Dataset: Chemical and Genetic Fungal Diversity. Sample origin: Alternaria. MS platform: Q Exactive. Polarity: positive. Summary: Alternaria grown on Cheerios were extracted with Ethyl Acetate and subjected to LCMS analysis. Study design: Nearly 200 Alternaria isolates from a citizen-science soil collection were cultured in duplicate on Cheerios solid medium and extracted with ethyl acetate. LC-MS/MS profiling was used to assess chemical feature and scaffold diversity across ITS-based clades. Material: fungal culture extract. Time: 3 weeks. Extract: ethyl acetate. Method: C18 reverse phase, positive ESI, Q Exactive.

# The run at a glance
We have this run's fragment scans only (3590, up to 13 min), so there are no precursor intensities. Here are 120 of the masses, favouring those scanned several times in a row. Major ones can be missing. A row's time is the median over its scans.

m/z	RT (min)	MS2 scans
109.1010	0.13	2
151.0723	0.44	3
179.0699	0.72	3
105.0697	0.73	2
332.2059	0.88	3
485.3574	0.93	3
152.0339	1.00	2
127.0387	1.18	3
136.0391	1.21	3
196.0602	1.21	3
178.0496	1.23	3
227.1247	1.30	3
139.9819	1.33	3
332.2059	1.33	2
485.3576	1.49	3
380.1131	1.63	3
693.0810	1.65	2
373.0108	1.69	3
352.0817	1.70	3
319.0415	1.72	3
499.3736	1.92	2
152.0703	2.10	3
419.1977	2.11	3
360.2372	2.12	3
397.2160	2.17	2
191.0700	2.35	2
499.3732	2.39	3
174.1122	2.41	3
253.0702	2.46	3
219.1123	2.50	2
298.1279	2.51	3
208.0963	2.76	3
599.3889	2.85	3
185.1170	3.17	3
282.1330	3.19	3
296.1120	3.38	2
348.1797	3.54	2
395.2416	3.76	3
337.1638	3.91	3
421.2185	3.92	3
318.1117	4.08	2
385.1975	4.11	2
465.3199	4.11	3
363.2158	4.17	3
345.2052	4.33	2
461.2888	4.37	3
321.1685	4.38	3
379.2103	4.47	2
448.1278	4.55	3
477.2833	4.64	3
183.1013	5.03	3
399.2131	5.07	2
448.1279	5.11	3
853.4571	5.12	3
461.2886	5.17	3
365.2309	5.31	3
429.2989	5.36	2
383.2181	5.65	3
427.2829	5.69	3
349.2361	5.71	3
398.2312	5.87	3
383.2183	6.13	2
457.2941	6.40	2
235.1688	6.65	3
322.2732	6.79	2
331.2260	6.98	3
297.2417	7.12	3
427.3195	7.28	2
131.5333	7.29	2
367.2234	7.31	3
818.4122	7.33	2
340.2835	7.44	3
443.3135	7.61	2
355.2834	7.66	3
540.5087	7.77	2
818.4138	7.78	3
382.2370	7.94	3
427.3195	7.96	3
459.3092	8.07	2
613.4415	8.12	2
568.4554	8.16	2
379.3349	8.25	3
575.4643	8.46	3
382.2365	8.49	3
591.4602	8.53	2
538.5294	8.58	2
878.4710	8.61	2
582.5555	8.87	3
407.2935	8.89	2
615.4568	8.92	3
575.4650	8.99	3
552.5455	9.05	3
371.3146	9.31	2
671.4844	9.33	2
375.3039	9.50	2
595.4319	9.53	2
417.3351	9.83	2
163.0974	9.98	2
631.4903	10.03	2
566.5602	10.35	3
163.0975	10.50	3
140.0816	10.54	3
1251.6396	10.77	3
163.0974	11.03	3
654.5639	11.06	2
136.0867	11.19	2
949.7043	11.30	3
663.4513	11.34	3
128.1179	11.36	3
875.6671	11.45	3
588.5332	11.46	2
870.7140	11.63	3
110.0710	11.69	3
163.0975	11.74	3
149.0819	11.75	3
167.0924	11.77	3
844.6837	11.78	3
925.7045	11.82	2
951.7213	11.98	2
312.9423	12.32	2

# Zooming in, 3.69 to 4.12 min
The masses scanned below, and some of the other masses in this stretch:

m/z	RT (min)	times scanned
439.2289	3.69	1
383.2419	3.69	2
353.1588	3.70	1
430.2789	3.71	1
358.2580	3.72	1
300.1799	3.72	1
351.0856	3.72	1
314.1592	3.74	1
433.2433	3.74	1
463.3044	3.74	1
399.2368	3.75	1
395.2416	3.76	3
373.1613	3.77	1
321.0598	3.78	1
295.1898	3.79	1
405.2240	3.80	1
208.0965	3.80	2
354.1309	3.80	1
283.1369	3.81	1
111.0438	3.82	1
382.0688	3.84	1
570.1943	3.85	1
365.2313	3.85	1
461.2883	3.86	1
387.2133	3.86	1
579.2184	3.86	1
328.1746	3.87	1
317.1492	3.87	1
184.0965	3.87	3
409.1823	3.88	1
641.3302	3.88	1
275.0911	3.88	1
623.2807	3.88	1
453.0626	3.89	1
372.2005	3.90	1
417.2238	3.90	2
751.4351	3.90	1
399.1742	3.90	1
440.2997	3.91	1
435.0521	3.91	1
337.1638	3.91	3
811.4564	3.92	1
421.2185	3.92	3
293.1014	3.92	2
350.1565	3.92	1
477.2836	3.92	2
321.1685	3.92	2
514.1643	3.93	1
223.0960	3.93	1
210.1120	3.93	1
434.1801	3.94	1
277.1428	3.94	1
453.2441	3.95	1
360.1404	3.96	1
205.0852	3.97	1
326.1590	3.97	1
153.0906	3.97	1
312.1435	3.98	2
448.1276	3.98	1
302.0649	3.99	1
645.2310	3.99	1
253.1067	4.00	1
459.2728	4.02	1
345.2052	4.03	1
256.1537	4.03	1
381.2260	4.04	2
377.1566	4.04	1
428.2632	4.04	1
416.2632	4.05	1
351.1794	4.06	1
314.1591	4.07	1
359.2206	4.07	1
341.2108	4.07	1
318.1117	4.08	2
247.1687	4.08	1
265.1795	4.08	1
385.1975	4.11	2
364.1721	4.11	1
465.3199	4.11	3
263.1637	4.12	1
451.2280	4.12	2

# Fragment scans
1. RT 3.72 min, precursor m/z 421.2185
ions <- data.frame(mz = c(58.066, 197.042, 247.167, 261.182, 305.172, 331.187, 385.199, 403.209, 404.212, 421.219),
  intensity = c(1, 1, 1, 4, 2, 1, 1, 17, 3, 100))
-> Likely formula C21H34O7 ([M+Na]+, ion C21H34NaO7+).
Annotated peaks: 421.219 C21H34NaO7+ (precursor); 403.209 C21H32NaO6+ (loss of H2O); 331.187 C18H28NaO4+ (loss of C3H6O3); 305.172 C16H26NaO4+; 261.182 C15H26NaO2+; 247.167 C14H24NaO2+; 197.042 C7H10NaO5+

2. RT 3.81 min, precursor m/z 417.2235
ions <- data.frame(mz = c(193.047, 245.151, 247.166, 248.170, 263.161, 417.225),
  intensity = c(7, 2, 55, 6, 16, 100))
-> Likely formula C22H34O6 ([M+Na]+, ion C22H34NaO6+).
Annotated peaks: 417.225 C22H34NaO6+ (precursor); 263.161 C14H24NaO3+; 247.166 C14H24NaO2+; 245.151 C14H22NaO2+; 193.047 C8H10NaO4+
Candidates for C22H34O6 [M+Na]+, with the chance of each: Guignardone W, COC1CC(O)C2=C(CC3C(C(C)=CCC(O)C(C)(C)O)CCC3(C)O2)C1=O (0.44); not listed (0.56)

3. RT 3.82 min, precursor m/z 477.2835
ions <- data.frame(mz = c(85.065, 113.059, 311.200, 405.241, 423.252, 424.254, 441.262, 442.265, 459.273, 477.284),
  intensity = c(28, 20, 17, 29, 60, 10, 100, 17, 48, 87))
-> The ion is C27H41O7+.
Annotated peaks: 477.284 C27H41O7+ (precursor); 459.273 C27H39O6+ (loss of H2O); 441.262 C27H37O5+ (loss of 2 H2O); 423.252 C27H35O4+ (loss of 3 H2O); 405.241 C27H33O3+; 311.200 C21H27O2+; 113.059 C6H9O2+; 85.065 C5H9O+

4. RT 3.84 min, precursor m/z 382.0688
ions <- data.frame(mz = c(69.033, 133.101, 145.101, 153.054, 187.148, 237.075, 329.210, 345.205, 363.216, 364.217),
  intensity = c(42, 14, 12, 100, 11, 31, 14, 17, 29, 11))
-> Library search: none. No formula scored well. Low-mass fragments fit 153.054 C8H9O3+, 145.101 C11H13+, 133.101 C10H13+, 69.033 C4H5O+.

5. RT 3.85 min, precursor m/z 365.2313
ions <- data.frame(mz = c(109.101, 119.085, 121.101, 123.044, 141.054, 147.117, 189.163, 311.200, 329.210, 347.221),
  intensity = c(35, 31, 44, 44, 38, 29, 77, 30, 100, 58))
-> The ion is C21H33O5+.
Annotated peaks: 347.221 C21H31O4+ (loss of H2O); 329.210 C21H29O3+ (loss of 2 H2O); 311.200 C21H27O2+ (loss of 3 H2O); 189.163 C14H21+; 147.117 C11H15+; 141.054 C7H9O3+; 123.044 C7H7O2+; 119.085 C9H11+; 109.101 C8H13+

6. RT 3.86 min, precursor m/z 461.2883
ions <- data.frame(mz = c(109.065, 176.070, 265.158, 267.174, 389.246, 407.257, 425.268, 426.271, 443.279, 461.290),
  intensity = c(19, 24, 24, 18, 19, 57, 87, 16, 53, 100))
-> Likely formula C27H40O6 ([M+H]+, ion C27H41O6+).
Annotated peaks: 461.290 C27H41O6+ (precursor); 443.279 C27H39O5+ (loss of H2O); 425.268 C27H37O4+ (loss of 2 H2O); 407.257 C27H35O3+ (loss of 3 H2O); 389.246 C27H33O2+; 267.174 C19H23O+; 109.065 C7H9O+

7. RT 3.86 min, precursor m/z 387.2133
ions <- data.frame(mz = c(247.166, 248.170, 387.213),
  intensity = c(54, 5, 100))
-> Likely formula C21H32O5 ([M+Na]+, ion C21H32NaO5+).
Annotated peaks: 387.213 C21H32NaO5+ (precursor); 247.166 C14H24NaO2+
Candidates for C21H32O5 [M+Na]+, with the chance of each: Talarolutin B, CC1CC(=O)C2=C(O1)OC1(C)CCC3C(C)(C)C(O)CC(O)C3(C)C1C2 (0.22); Tricycloalternarene 6a, CC(CCC(O)C(C)(C)O)C1=CCC2(C)OC3=C(CC12)C(=O)CCC3O (0.11); Tricycloalternarene E, CC(CO)CCCC(C)C1=CCC2(C)OC3=C(CC12O)C(=O)C(O)CC3 (0.11); Tricycloalternarene 6b, CC(CCC(O)C(C)(C)O)C1=CCC2(C)OC3=C(CC12)C(=O)C(O)CC3 (0.08); not listed (0.48)

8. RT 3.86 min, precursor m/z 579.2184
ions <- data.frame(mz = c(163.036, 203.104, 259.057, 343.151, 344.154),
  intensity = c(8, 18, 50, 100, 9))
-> Likely formula C30H36O10 ([M+Na]+, ion C30H36NaO10+).
Annotated peaks: 343.151 C18H24NaO5+; 259.057 C12H12NaO5+; 203.104 C11H16NaO2+; 163.036 C7H8NaO3+

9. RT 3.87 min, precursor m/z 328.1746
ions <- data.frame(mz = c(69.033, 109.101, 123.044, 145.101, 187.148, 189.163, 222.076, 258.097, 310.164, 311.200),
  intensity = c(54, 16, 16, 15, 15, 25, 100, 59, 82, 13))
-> Likely formula C16H25NO6 ([M+H]+, ion C16H26NO6+).
Annotated peaks: 310.164 C16H24NO5+ (loss of H2O); 258.097 C11H16NO6+ (loss of C5H10); 189.163 C14H21+; 187.148 C14H19+; 145.101 C11H13+; 123.044 C7H7O2+; 109.101 C8H13+; 69.033 C4H5O+

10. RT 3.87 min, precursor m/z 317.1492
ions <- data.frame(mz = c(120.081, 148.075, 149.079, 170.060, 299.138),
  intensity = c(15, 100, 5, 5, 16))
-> Ion formula probably C17H21N2O4+.
Annotated peaks: 299.138 C17H19N2O3+ (loss of H2O); 170.060 C11H8NO+; 148.075 C9H10NO+; 120.081 C8H10N+

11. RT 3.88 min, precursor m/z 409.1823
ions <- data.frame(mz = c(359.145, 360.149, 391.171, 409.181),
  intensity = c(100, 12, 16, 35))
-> Likely formula C19H30O8 ([M+Na]+, ion C19H30NaO8+). A better scan would help confirm this.
Annotated peaks: 409.181 C19H30NaO8+ (precursor); 391.171 C19H28NaO7+ (loss of H2O)

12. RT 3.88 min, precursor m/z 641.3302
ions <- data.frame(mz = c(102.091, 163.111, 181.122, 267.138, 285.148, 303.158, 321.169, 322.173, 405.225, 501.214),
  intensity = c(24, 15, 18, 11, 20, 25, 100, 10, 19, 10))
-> The ion is C36H49O10+.
Annotated peaks: 405.225 C23H33O6+; 321.169 C18H25O5+; 303.158 C18H23O4+; 285.148 C18H21O3+; 267.138 C18H19O2+; 181.122 C11H17O2+; 163.111 C11H15O+

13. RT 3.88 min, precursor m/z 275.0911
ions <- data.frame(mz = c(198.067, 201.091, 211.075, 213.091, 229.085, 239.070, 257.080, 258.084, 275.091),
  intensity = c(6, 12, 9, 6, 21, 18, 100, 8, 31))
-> The ion is C15H15O5+. Likely class: Benzopyrans.
Annotated peaks: 275.091 C15H15O5+ (precursor); 257.080 C15H13O4+ (loss of H2O); 239.070 C15H11O3+ (loss of 2 H2O); 229.085 C14H13O3+ (loss of CH2O2); 213.091 C14H13O2+ (loss of CH2O3); 211.075 C14H11O2+ (loss of CH2O2 + H2O); 201.091 C13H13O2+ (loss of C2H2O3)

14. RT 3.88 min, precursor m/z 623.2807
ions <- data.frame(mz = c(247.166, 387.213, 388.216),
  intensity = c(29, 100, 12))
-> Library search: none. Tentative formulas, best first: C33H44NaO10+, score 0.53. Top candidate: [M+Na]+ of C33H44O10. Assuming C33H44NaO10+: assigned ions: 387.213 C21H32NaO5+, 247.166 C14H24NaO2+.

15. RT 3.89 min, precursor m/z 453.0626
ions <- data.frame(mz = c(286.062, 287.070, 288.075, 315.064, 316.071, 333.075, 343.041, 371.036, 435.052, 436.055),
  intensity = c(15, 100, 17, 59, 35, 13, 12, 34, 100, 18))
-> Likely formula C23H16O8S ([M+H]+, ion C23H17O8S+).
Annotated peaks: 435.052 C23H15O7S+ (loss of H2O); 343.041 C21H11O3S+; 333.075 C20H13O5+; 315.064 C20H11O4+; 287.070 C19H11O3+; 286.062 C19H10O3+•

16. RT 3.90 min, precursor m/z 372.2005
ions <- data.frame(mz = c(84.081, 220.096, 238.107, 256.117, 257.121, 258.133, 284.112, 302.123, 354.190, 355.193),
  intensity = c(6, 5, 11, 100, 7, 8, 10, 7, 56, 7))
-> The ion is C18H30NO7+. A better scan would help confirm this.
Annotated peaks: 354.190 C18H28NO6+ (loss of H2O); 302.123 C13H20NO7+ (loss of C5H10); 284.112 C13H18NO6+ (loss of C5H12O); 258.133 C12H20NO5+; 256.117 C12H18NO5+; 238.107 C12H16NO4+

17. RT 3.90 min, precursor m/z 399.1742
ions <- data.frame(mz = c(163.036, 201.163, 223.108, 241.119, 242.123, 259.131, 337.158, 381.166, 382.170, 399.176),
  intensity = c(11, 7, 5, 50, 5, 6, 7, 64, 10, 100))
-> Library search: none. No formula scored well.

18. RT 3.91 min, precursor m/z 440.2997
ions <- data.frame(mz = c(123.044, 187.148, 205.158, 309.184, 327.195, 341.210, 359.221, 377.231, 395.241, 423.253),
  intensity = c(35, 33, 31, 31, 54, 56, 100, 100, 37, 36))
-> Likely formula C24H38O6 ([M+NH4]+, ion C24H42NO6+).
Annotated peaks: 395.241 C22H35O6+ (loss of C2H7N); 377.231 C22H33O5+; 359.221 C22H31O4+; 341.210 C22H29O3+; 327.195 C21H27O3+; 309.184 C21H25O2+; 205.158 C14H21O+; 187.148 C14H19+; 123.044 C7H7O2+

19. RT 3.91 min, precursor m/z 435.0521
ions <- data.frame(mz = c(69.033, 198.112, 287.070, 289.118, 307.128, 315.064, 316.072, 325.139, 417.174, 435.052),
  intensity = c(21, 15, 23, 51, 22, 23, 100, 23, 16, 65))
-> Ion formula probably C23H15O7S+. This ion alone may not settle the call.
Annotated peaks: 435.052 C23H15O7S+ (precursor); 316.072 C20H12O4+•; 315.064 C20H11O4+; 287.070 C19H11O3+; 69.033 C4H5O+

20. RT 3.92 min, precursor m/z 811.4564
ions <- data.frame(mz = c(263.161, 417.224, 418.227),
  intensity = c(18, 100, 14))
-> Comes out with scan 2, and together they fit one molecule, C22H34O6, as [M+Na]+ there and [2M+Na]+ here. The ion is then C44H68NaO12+.
Annotated peaks: 417.224 C22H34NaO6+; 263.161 C14H24NaO3+

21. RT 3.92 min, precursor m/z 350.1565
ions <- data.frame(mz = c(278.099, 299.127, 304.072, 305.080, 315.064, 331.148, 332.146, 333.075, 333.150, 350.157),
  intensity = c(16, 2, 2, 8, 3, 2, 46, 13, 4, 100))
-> Elutes with scan 9, and together they fit one molecule, C16H25NO6, as [M+H]+ there and [M+Na]+ here. So this ion is probably C16H25NNaO6+.
Annotated peaks: 350.157 C16H25NNaO6+ (precursor); 332.146 C16H23NNaO5+ (loss of H2O); 278.099 C12H17NNaO5+ (loss of C4H8O)

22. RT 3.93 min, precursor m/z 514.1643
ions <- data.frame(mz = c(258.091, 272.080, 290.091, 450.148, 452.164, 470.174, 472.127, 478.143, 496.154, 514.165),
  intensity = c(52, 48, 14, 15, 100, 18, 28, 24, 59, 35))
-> Level 4: C23H21F2N7O5 | [M+H]+.
Annotated peaks: 514.165 C23H22F2N7O5+ (precursor); 496.154 C23H20F2N7O4+ (loss of H2O); 478.143 C23H18F2N7O3+ (loss of 2 H2O); 470.174 C22H22F2N7O3+ (loss of CO2); 452.164 C22H20F2N7O2+ (loss of CH2O3); 450.148 C22H18F2N7O2+ (loss of CH2O2 + H2O); 290.091 C17H12N3O2+; 272.080 C6H12F2N5O5+

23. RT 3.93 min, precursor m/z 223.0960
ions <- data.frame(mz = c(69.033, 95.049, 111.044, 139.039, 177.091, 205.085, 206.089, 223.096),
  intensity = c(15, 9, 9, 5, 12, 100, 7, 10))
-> Likely formula C12H14O4 ([M+H]+, ion C12H15O4+).
Annotated peaks: 223.096 C12H15O4+ (precursor); 205.085 C12H13O3+ (loss of H2O); 177.091 C11H13O2+ (loss of CH2O2); 139.039 C7H7O3+ (loss of C5H8O); 111.044 C6H7O2+; 95.049 C6H7O+; 69.033 C4H5O+

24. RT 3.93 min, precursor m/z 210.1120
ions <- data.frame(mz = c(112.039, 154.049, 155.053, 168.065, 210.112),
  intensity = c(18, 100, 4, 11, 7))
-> Likely formula C11H15NO3 ([M+H]+, ion C11H16NO3+).
Annotated peaks: 210.112 C11H16NO3+ (precursor); 168.065 C8H10NO3+ (loss of C3H6); 154.049 C7H8NO3+ (loss of C4H8); 112.039 C5H6NO2+ (loss of C6H10O)

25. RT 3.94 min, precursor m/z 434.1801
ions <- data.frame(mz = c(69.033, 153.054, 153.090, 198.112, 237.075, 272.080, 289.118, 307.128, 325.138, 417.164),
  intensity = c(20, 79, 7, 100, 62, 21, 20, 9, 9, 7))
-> Ion formula probably C22H28NO8+.
Annotated peaks: 237.075 C12H13O5+; 198.112 C10H16NO3+; 153.090 C9H13O2+; 153.054 C8H9O3+; 69.033 C4H5O+

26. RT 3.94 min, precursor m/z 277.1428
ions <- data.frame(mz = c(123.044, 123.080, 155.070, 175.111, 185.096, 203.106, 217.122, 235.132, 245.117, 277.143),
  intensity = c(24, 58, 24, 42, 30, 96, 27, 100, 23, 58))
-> The ion is C16H21O4+.
Annotated peaks: 277.143 C16H21O4+ (precursor); 245.117 C15H17O3+ (loss of CH4O); 235.132 C14H19O3+ (loss of C2H2O); 217.122 C14H17O2+ (loss of C2H4O2); 203.106 C13H15O2+ (loss of C3H6O2); 185.096 C13H13O+ (loss of C3H8O3); 175.111 C12H15O+; 155.070 C8H11O3+; 123.080 C8H11O+; 123.044 C7H7O2+

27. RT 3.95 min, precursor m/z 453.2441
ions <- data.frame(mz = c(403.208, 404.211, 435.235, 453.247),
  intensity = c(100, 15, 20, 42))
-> Ion formula probably C22H38NaO8+.
Annotated peaks: 453.247 C22H38NaO8+ (precursor); 435.235 C22H36NaO7+ (loss of H2O)

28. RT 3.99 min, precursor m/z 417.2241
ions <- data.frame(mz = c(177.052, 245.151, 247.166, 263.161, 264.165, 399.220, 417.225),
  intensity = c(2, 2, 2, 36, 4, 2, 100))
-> Likely formula C22H34O6 ([M+Na]+, ion C22H34NaO6+). Likely class: Prenol lipids.
Annotated peaks: 417.225 C22H34NaO6+ (precursor); 263.161 C14H24NaO3+; 247.166 C14H24NaO2+; 245.151 C14H22NaO2+; 177.052 C8H10NaO3+
Candidates for C22H34O6 [M+Na]+, with the chance of each: Guignardone W, COC1CC(O)C2=C(CC3C(C(C)=CCC(O)C(C)(C)O)CCC3(C)O2)C1=O (0.15); not listed (0.85)

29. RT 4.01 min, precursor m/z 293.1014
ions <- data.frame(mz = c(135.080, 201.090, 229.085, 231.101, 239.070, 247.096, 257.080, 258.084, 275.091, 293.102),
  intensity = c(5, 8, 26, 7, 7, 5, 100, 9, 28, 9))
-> C15H16O6, seen as [M+H]+. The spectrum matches Altenuene, COc1cc(O)c2c(c1)C1=CC(O)C(O)CC1(C)OC2=O (MSI level 2).
Annotated peaks: 293.102 C15H17O6+ (precursor); 275.091 C15H15O5+ (loss of H2O); 257.080 C15H13O4+ (loss of 2 H2O); 247.096 C14H15O4+ (loss of CH2O2); 239.070 C15H11O3+ (loss of 3 H2O); 231.101 C14H15O3+ (loss of CH2O3); 229.085 C14H13O3+ (loss of CH2O2 + H2O); 201.090 C13H13O2+ (loss of C2H4O4)

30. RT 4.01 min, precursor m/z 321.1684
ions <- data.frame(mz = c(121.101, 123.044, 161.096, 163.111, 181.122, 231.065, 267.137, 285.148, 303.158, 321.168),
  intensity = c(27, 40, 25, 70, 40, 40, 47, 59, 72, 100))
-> Ion C18H25O5+; neutral C18H24O5, RDBE 7; structure open.
Annotated peaks: 321.168 C18H25O5+ (precursor); 303.158 C18H23O4+ (loss of H2O); 285.148 C18H21O3+ (loss of 2 H2O); 267.137 C18H19O2+ (loss of 3 H2O); 181.122 C11H17O2+; 163.111 C11H15O+; 161.096 C11H13O+; 123.044 C7H7O2+

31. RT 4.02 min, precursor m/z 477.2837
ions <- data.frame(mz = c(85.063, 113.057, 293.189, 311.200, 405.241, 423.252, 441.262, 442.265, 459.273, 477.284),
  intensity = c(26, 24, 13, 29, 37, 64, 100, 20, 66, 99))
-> The ion is C27H41O7+.
Annotated peaks: 477.284 C27H41O7+ (precursor); 459.273 C27H39O6+ (loss of H2O); 441.262 C27H37O5+ (loss of 2 H2O); 423.252 C27H35O4+ (loss of 3 H2O); 405.241 C27H33O3+; 311.200 C21H27O2+

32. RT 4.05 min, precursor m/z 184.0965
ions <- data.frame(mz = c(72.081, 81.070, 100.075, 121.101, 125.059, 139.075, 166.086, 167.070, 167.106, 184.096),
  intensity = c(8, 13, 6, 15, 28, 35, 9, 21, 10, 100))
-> Likely formula C9H13NO3 ([M+H]+, ion C9H14NO3+).
Annotated peaks: 184.096 C9H14NO3+ (precursor); 167.070 C9H11O3+ (loss of NH3); 166.086 C9H12NO2+ (loss of H2O); 139.075 C8H11O2+ (loss of CH3NO); 125.059 C7H9O2+ (loss of C2H5NO); 100.075 C5H10NO+ (loss of C4H4O2); 81.070 C6H9+; 72.081 C4H10N+
Candidates for C9H13NO3 [M+H]+, with the chance of each: 3-Aipta, CC(=O)C1=C(O)C(C(C)C)NC1=O (0.20); not listed (0.80)

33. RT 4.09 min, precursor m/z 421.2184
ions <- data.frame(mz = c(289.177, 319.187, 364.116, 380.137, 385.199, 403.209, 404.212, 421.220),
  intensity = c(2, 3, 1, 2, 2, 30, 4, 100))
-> Likely formula C21H34O7 ([M+Na]+, ion C21H34NaO7+).
Annotated peaks: 421.220 C21H34NaO7+ (precursor); 403.209 C21H32NaO6+ (loss of H2O); 319.187 C17H28NaO4+; 289.177 C16H26NaO3+

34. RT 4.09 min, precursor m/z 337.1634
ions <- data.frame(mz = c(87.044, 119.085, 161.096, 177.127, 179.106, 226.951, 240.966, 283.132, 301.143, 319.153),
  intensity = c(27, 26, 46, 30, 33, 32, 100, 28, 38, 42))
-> Likely formula C18H24O6 ([M+H]+, ion C18H25O6+).
Annotated peaks: 319.153 C18H23O5+ (loss of H2O); 301.143 C18H21O4+ (loss of 2 H2O); 283.132 C18H19O3+ (loss of 3 H2O); 179.106 C11H15O2+; 177.127 C12H17O+; 161.096 C11H13O+; 119.085 C9H11+; 87.044 C4H7O2+
Candidates for C18H24O6 [M+H]+, with the chance of each: Dihydrotetrodecamycin, CC1OC(=O)C2=C1OC1C(O)C3(O)CCCCC3C(C)(C2=O)C1C (0.05); CC(CCC(=O)O)C1=CCC2(C)OC3=C(CC12)C(=O)C(O)CC3O (in silico) (0.03); not listed (0.92)

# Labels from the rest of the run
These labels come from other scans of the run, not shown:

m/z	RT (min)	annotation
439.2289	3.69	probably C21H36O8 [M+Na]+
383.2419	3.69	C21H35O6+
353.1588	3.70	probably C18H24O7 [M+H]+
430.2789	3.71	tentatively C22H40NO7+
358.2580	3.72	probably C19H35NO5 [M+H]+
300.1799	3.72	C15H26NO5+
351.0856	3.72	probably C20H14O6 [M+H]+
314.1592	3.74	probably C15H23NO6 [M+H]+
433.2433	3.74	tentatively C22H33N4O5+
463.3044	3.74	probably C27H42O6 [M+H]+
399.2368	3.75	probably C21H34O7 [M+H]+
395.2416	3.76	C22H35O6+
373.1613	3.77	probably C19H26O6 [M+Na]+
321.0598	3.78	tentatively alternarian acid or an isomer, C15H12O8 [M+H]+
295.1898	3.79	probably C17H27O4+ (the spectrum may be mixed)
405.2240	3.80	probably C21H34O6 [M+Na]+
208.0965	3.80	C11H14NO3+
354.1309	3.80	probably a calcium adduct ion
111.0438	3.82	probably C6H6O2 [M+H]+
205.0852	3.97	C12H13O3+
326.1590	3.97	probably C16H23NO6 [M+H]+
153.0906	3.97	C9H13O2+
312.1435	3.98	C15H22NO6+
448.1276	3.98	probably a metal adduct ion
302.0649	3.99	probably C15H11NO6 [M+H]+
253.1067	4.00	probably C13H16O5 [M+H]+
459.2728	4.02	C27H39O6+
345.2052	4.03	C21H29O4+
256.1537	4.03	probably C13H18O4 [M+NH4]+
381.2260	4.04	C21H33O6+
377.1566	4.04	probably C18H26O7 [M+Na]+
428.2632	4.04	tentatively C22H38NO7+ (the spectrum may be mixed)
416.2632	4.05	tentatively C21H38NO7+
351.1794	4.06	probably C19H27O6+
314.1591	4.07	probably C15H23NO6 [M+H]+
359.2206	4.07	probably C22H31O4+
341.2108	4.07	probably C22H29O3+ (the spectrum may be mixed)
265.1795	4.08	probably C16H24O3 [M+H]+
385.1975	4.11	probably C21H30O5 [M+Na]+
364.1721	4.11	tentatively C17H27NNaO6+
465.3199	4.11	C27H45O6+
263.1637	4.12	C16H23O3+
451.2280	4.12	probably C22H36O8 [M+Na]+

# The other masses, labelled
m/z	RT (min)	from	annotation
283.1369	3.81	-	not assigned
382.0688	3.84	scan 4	not assigned
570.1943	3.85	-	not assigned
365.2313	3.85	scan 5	C21H33O5+
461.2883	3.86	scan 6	probably C27H40O6 [M+H]+
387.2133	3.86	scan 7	probably C21H32O5 [M+Na]+
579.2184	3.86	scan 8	probably C30H36O10 [M+Na]+
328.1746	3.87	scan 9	probably C16H25NO6 [M+H]+
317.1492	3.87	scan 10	tentatively C17H21N2O4+
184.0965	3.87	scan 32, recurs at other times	probably C9H13NO3 [M+H]+ (perhaps background, or a peak's tail)
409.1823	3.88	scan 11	probably C19H30O8 [M+Na]+
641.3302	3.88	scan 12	C36H49O10+
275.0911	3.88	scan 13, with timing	probably [M+H-H2O]+ of the molecule that gives 293.1014 (putatively Altenuene)
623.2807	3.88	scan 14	not assigned
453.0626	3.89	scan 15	probably C23H16O8S [M+H]+
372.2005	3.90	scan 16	probably C18H30NO7+
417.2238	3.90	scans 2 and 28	probably C22H34O6 [M+Na]+
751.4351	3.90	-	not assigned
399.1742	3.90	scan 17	not assigned
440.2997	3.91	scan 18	probably C24H38O6 [M+NH4]+
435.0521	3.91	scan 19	tentatively C23H15O7S+
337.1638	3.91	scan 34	probably C18H24O6 [M+H]+
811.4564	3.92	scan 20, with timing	probably [2M+Na]+ of the molecule that gives 417.2238 (C22H34O6)
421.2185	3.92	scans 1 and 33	probably C21H34O7 [M+Na]+
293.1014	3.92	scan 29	putatively Altenuene, C15H16O6 [M+H]+
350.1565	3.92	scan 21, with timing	probably [M+Na]+ of the molecule that gives 328.1746 (C16H25NO6)
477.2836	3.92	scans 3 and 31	C27H41O7+
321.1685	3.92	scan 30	C18H25O5+
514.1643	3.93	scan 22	probably C23H21F2N7O5 [M+H]+
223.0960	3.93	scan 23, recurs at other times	probably C12H14O4 [M+H]+ (perhaps background, or a peak's tail)
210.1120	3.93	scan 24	probably C11H15NO3 [M+H]+
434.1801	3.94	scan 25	tentatively C22H28NO8+
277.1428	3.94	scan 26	C16H21O4+
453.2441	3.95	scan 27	tentatively C22H38NaO8+
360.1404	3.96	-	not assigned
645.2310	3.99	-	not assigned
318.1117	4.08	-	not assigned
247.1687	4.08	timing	probably [M+H-H2O]+ of the molecule that gives 265.1795 (C16H24O3)

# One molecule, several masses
- At 3.87 min, 2 masses probably come from one molecule, C16H25NO6: 328.1746 [M+H]+ and 350.1565 [M+Na]+.
- At 3.90 min, 2 masses probably come from one molecule, C22H34O6: 417.2238 [M+Na]+ and 811.4564 [2M+Na]+.
- At 3.92 min, 2 masses probably come from one molecule, putatively Altenuene (C15H16O6): 293.1014 [M+H]+ and 275.0911 [M+H-H2O]+.
- At 4.08 min, 2 masses probably come from one molecule, C16H24O3: 265.1795 [M+H]+ and 247.1687 [M+H-H2O]+.